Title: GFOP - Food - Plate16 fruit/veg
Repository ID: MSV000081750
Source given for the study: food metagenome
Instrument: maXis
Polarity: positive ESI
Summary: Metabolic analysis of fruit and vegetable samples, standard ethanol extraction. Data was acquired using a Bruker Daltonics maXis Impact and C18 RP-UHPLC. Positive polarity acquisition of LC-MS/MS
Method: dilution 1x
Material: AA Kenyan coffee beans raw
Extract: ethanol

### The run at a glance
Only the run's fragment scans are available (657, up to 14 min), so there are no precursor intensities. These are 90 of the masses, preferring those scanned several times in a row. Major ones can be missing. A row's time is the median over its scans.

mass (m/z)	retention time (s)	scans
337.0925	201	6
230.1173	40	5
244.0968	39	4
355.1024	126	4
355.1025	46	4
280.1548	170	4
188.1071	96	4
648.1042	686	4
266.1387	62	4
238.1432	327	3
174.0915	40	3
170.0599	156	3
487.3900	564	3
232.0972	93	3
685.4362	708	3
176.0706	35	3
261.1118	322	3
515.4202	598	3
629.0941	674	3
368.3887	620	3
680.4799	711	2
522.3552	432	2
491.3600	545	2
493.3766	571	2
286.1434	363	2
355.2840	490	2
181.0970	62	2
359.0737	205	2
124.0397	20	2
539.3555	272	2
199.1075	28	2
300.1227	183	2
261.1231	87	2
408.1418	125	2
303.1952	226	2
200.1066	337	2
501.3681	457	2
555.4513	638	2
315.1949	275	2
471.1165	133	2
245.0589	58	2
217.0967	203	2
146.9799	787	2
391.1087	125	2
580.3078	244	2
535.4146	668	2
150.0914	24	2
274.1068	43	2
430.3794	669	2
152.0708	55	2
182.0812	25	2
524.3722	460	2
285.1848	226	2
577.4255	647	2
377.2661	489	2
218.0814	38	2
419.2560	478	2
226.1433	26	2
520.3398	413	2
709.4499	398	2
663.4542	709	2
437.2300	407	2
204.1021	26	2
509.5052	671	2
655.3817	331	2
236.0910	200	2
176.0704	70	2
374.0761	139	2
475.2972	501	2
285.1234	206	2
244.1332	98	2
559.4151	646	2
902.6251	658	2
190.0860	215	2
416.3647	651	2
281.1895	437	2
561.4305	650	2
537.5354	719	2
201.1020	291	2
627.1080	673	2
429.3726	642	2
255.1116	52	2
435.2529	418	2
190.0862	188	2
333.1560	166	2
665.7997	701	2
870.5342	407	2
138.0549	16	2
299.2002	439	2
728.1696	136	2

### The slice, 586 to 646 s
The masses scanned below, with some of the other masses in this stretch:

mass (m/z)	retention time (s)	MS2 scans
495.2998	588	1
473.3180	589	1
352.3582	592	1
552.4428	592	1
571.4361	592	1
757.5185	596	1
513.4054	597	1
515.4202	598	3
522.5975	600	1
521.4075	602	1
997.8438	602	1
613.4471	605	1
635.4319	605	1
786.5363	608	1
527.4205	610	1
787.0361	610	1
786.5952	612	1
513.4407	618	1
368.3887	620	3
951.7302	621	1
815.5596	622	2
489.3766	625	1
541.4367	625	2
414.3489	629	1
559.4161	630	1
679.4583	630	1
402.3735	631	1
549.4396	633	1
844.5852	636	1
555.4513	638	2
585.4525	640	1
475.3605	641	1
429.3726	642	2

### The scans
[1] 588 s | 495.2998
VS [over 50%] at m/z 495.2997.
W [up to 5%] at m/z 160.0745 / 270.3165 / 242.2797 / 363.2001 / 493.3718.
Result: Ion formula C29H45NaO3P+; adduct and structure open. This ion alone may not settle the call.

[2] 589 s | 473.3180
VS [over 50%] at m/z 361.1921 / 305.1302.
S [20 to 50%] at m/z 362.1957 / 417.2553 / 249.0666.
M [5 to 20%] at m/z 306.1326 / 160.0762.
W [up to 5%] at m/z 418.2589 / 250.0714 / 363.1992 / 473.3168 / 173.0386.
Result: C29H46O3P+; most likely C29H45O3P as [M+H]+. No structure assigned. Likely class: Benzene and substituted derivatives.
Peak assignments: 249.0666 = C13H14O3P+ | 305.1302 = C17H22O3P+ | 361.1921 = C21H30O3P+ | 417.2553 = C25H38O3P+ (loss of C4H8) | 473.3168 = C29H46O3P+ precursor
Ranked candidates for C29H45O3P [M+H]+: 0.25 CC(C)(C)c1ccc(OP(C)(=O)Oc2ccc(C(C)(C)C)cc2C(C)(C)C)c(C(C)(C)C)c1 | 0.14 bis(2,4-ditert-butylphenyl) methyl phosphite, COP(Oc1ccc(C(C)(C)C)cc1C(C)(C)C)Oc1ccc(C(C)(C)C)cc1C(C)(C)C | 0.11 Cc1cc(C(C)(C)C)c(OP(O)Oc2ccc(C(C)(C)C)cc2C(C)(C)C)c(C(C)(C)C)c1 | 0.50 none of these

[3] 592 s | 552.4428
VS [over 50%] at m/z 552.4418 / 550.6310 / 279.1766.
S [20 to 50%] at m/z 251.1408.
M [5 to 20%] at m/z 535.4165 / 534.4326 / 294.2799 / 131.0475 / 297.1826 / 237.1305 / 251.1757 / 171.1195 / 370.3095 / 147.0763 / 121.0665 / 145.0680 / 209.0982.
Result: Precursor loses NH3 to 535.4165, H2O to 534.4326. Low-mass fragments fit 147.0763 C5H11N2O3+.

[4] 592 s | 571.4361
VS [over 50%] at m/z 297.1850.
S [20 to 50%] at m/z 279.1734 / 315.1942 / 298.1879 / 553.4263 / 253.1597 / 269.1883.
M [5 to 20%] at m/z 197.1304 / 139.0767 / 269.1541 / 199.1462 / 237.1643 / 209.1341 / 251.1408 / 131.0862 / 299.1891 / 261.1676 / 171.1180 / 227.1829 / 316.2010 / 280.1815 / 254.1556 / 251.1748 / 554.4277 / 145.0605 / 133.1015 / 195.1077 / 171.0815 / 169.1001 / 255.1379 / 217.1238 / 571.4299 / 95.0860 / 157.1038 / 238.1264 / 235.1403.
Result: Ion formula C36H59O5+; adduct and structure open.
Peak assignments: 95.0860 = C7H11+ | 131.0862 = C10H11+ | 133.1015 = C10H13+ | 171.0815 = C12H11O+ | 237.1643 = C18H21+ | 253.1597 = C18H21O+ | 255.1379 = C17H19O2+ | 269.1541 = C18H21O2+ | 279.1734 = C20H23O+ | 297.1850 = C20H25O2+ | 553.4263 = C36H57O4+ (loss of H2O) | 571.4299 = C36H59O5+ precursor

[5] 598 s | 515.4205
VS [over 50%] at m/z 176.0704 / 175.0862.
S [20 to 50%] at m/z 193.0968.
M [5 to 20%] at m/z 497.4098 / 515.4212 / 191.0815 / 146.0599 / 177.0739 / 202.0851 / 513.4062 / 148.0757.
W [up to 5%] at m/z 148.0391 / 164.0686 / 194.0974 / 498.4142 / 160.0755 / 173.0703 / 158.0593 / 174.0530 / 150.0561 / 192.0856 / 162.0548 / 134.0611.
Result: C32H55N2O3+; most likely C32H54N2O3 as [M+H]+. No structure assigned. Likely class: Indoles and derivatives.
Peak assignments: 146.0599 = C9H8NO+ | 148.0391 = C8H6NO2+ | 148.0757 = C9H10NO+ | 175.0862 = C10H11N2O+ | 176.0704 = C10H10NO2+ | 191.0815 = C10H11N2O2+ | 193.0968 = C10H13N2O2+ | 497.4098 = C32H53N2O2+ (loss of H2O) | 515.4212 = C32H55N2O3+ precursor
Ranked candidates for C32H54N2O3 [M+H]+: 0.09 CCCCCCCCCCCCCCCCCCCCCC(=O)NCCc1c[nH]c2ccc(O)c(O)c12 (in silico) | 0.04 CCCCCCCCCCCCCCCCCCCCCC(=O)NCCc1c[nH]c2cc(O)c(O)cc12 (in silico) | 0.03 CCCCCCCCCCCCCCCCCCCCCC(=O)NCCC1C(=O)Nc2ccc(O)cc21 (in silico) | 0.03 CCCCCCCCCCCCCCCCCCCCCC(=O)NCCc1c[nH]c2c(O)cc(O)cc12 (in silico) | 0.81 none of these

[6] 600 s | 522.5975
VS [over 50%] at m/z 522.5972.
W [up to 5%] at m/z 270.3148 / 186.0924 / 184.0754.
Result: Ion formula C36H76N+; adduct and structure open.

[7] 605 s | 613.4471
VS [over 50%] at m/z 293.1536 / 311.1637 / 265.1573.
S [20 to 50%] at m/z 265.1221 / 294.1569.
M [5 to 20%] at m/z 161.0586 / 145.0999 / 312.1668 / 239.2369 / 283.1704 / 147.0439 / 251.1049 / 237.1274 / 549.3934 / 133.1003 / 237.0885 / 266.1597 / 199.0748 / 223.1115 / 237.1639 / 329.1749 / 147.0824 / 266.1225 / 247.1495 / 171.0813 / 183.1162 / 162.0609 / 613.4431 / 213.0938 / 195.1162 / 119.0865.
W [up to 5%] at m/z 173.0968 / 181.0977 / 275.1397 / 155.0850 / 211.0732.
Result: C38H61O6+; most likely C38H60O6 as [M+H]+. No structure assigned.
Peak assignments: 119.0865 = C9H11+ | 147.0439 = C9H7O2+ | 155.0850 = C12H11+ | 171.0813 = C12H11O+ | 173.0968 = C12H13O+ | 183.1162 = C14H15+ | 195.1162 = C15H15+ | 199.0748 = C13H11O2+ | 223.1115 = C16H15O+ | 237.1274 = C17H17O+ | 237.1639 = C18H21+ | 239.2369 = C16H31O+ | 265.1221 = C18H17O2+ | 283.1704 = C19H23O2+ | 293.1536 = C20H21O2+ | 311.1637 = C20H23O3+ | 329.1749 = C20H25O4+ | 549.3934 = C36H53O4+ | 613.4431 = C38H61O6+ precursor

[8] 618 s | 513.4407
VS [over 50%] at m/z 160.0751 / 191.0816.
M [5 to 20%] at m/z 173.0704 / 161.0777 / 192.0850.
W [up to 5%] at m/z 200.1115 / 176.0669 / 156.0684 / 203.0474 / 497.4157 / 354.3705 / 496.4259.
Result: [M+H]+ of C33H56N2O2; a weak lead is N-[2-(5-hydroxy-1H-indol-3-yl)ethyl]tricosanamide, CCCCCCCCCCCCCCCCCCCCCCC(=O)NCCc1c[nH]c2ccc(O)cc12 or something close to it. Likely class: Indoles and derivatives.
Peak assignments: 160.0751 = C10H10NO+ | 173.0704 = C10H9N2O+ | 191.0816 = C10H11N2O2+

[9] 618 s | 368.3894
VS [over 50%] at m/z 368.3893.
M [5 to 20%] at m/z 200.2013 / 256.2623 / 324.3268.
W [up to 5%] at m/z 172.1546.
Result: Tentative composition C24H50NO+.
Peak assignments: 200.2013 = C12H26NO+ | 324.3268 = C21H42NO+ (loss of C3H8) | 368.3893 = C24H50NO+ precursor
Ranked candidates for C24H49NO [M+H]+: 0.07 N-dodecyldodecanamide, CCCCCCCCCCCCNC(=O)CCCCCCCCCCC | 0.05 14-methyl-N-octylpentadecanamide, CCCCCCCCNC(=O)CCCCCCCCCCCCC(C)C | 0.03 N-octylhexadecanamide, CCCCCCCCCCCCCCCC(=O)NCCCCCCCC | 0.85 none of these

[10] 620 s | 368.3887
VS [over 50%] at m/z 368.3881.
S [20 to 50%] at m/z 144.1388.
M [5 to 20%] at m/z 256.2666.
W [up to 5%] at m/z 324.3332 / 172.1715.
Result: [M+H]+ of C24H49NO; a weak lead is N-octylhexadecanamide, CCCCCCCCCCCCCCCC(=O)NCCCCCCCC or something close to it.

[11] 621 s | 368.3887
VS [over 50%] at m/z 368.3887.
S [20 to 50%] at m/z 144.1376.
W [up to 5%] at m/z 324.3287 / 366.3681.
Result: Ion formula C24H50NO+; adduct and structure open.
Peak assignments: 144.1376 = C8H18NO+ | 368.3887 = C24H50NO+ precursor

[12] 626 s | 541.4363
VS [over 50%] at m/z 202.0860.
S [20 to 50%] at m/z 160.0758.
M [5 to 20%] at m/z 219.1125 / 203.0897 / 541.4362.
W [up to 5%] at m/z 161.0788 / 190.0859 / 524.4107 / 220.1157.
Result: Ion formula C34H57N2O3+; adduct and structure open. Likely class: Indoles and derivatives.
Peak assignments: 160.0758 = C10H10NO+ | 202.0860 = C12H12NO2+ | 219.1125 = C12H15N2O2+ | 541.4362 = C34H57N2O3+ precursor

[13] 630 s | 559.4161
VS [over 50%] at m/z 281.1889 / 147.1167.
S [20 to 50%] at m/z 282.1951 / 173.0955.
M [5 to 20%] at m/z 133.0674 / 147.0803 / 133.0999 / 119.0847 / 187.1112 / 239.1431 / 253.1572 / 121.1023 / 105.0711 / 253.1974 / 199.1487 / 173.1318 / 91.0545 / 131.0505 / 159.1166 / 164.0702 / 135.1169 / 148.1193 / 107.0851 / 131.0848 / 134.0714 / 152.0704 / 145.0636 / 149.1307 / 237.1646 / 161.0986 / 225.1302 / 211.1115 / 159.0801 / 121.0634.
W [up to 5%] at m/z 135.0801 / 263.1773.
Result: Low-mass fragments fit 159.1166 C12H15+, 152.0704 C8H10NO2+, 147.1167 C11H15+, 135.1169 C10H15+, 107.0851 C8H11+, 91.0545 C7H7+.

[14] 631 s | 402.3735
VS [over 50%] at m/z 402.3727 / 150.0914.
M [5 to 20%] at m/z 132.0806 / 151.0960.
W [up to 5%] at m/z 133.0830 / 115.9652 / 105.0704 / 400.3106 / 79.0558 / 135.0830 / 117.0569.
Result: C27H48NO+; most likely C27H47NO as [M+H]+. No structure assigned.
Peak assignments: 132.0806 = C9H10N+ | 150.0914 = C9H12NO+ | 402.3727 = C27H48NO+ precursor
Ranked candidates for C27H47NO [M+H]+: 0.18 N-octadecyl-3-phenylpropanamide, CCCCCCCCCCCCCCCCCCNC(=O)CCc1ccccc1 | 0.11 CCCCCCCCCCCCCCCCCCNC(=O)c1ccc(CC)cc1 (in silico) | 0.71 none of these

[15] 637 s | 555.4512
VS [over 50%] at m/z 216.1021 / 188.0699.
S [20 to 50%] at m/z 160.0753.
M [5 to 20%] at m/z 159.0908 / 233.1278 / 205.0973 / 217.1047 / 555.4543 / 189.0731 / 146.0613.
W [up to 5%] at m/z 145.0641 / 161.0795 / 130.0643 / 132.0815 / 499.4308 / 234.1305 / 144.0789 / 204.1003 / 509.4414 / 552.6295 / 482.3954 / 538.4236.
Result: C35H59N2O3+; most likely C35H58N2O3 as [M+H]+. No structure assigned. Likely class: Carboxylic acids and derivatives.
Peak assignments: 145.0641 = C10H9O+ | 159.0908 = C10H11N2+ | 160.0753 = C10H10NO+ | 188.0699 = C11H10NO2+ | 205.0973 = C11H13N2O2+ | 216.1021 = C13H14NO2+ | 233.1278 = C13H17N2O2+ | 555.4543 = C35H59N2O3+ precursor
Ranked candidates for C35H58N2O3 [M+H]+: 0.13 CCCCCCCCCCCCOC(=O)C(Cc1c[nH]c2ccccc12)NC(=O)CCCCCCCCCCC | 0.04 3-(1H-indol-3-yl)-2-(tetracosanoylamino)propanoic acid, CCCCCCCCCCCCCCCCCCCCCCCC(=O)NC(Cc1c[nH]c2ccccc12)C(=O)O (in silico) | 0.03 CCCCCCCCCCCCCCCCCC(=O)NC(Cc1c[nH]c2ccccc12)C(=O)OCCCCCC | 0.80 none of these

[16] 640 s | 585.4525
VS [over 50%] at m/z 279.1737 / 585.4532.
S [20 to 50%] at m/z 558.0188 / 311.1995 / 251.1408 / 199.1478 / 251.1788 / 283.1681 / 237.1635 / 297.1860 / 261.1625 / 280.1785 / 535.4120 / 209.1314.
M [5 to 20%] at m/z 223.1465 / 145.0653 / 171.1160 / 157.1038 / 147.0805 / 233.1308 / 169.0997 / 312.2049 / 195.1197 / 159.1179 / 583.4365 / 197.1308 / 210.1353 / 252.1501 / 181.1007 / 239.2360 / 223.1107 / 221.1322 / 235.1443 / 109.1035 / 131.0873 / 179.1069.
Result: Tentative composition C37H61O5+.
Peak assignments: 145.0653 = C10H9O+ | 147.0805 = C10H11O+ | 159.1179 = C12H15+ | 171.1160 = C13H15+ | 179.1069 = C11H15O2+ | 181.1007 = C14H13+ | 199.1478 = C15H19+ | 221.1322 = C17H17+ | 237.1635 = C18H21+ | 251.1788 = C19H23+ | 279.1737 = C20H23O+ | 297.1860 = C20H25O2+ | 311.1995 = C21H27O2+ | 585.4532 = C37H61O5+ precursor

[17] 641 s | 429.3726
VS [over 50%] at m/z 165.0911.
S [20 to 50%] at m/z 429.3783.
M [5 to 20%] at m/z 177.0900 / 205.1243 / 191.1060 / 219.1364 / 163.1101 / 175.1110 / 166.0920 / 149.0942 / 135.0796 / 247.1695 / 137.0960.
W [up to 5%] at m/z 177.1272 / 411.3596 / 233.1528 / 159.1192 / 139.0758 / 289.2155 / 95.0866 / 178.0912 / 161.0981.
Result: Ion formula C29H49O2+; adduct and structure open. Likely class: Prenol lipids. This scan alone may not settle the call.
Peak assignments: 135.0796 = C9H11O+ | 137.0960 = C9H13O+ | 139.0758 = C8H11O2+ | 165.0911 = C10H13O2+ | 175.1110 = C12H15O+ | 177.1272 = C12H17O+ | 191.1060 = C12H15O2+ | 233.1528 = C15H21O2+ | 247.1695 = C16H23O2+ | 289.2155 = C19H29O2+

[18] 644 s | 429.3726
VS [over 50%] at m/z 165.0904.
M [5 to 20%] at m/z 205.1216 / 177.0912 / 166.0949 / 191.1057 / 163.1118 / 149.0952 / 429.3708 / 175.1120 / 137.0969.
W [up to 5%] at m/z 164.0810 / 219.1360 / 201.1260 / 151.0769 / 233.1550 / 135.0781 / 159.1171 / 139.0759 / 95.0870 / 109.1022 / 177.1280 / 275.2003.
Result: Ion formula C29H49O2+; adduct and structure open. Likely class: Prenol lipids.
Peak assignments: 137.0969 = C9H13O+ | 149.0952 = C10H13O+ | 163.1118 = C11H15O+ | 165.0904 = C10H13O2+ | 175.1120 = C12H15O+ | 177.0912 = C11H13O2+ | 205.1216 = C13H17O2+ | 429.3708 = C29H49O2+ precursor
Ranked candidates for C29H48O2 [M+H]+: 0.26 Cc1c(C)c2c(c(C)c1O)CCC(C)(C=CCC(C)CCCC(C)CCCC(C)C)O2 | 0.74 none of these

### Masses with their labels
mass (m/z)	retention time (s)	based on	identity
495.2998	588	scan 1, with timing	probably [M+Na]+ of the molecule that gives 473.3180 (C29H45O3P)
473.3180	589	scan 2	probably C29H45O3P [M+H]+
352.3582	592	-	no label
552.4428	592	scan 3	no label
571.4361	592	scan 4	C36H59O5+
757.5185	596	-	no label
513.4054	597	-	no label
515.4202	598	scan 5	probably C32H54N2O3 [M+H]+
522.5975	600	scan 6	probably C36H76N+
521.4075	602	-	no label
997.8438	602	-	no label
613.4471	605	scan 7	probably C38H60O6 [M+H]+
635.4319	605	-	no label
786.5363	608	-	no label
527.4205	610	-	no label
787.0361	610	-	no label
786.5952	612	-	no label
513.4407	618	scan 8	tentatively N-[2-(5-hydroxy-1H-indol-3-yl)ethyl]tricosanamide or an isomer, C33H56N2O2 [M+H]+
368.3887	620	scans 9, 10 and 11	tentatively N-octylhexadecanamide or an isomer, C24H49NO [M+H]+, usually a lab contaminant
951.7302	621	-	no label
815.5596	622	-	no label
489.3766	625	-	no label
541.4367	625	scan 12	C34H57N2O3+
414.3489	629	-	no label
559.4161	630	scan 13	no label
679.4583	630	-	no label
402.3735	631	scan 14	probably C27H47NO [M+H]+
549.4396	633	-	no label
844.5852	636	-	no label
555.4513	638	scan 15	probably C35H58N2O3 [M+H]+
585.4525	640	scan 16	tentatively C37H61O5+
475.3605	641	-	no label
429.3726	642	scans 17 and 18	probably C29H49O2+

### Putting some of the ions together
- At 589 s, 2 masses probably come from one molecule, C29H45O3P: 473.3180 [M+H]+ and 495.2998 [M+Na]+.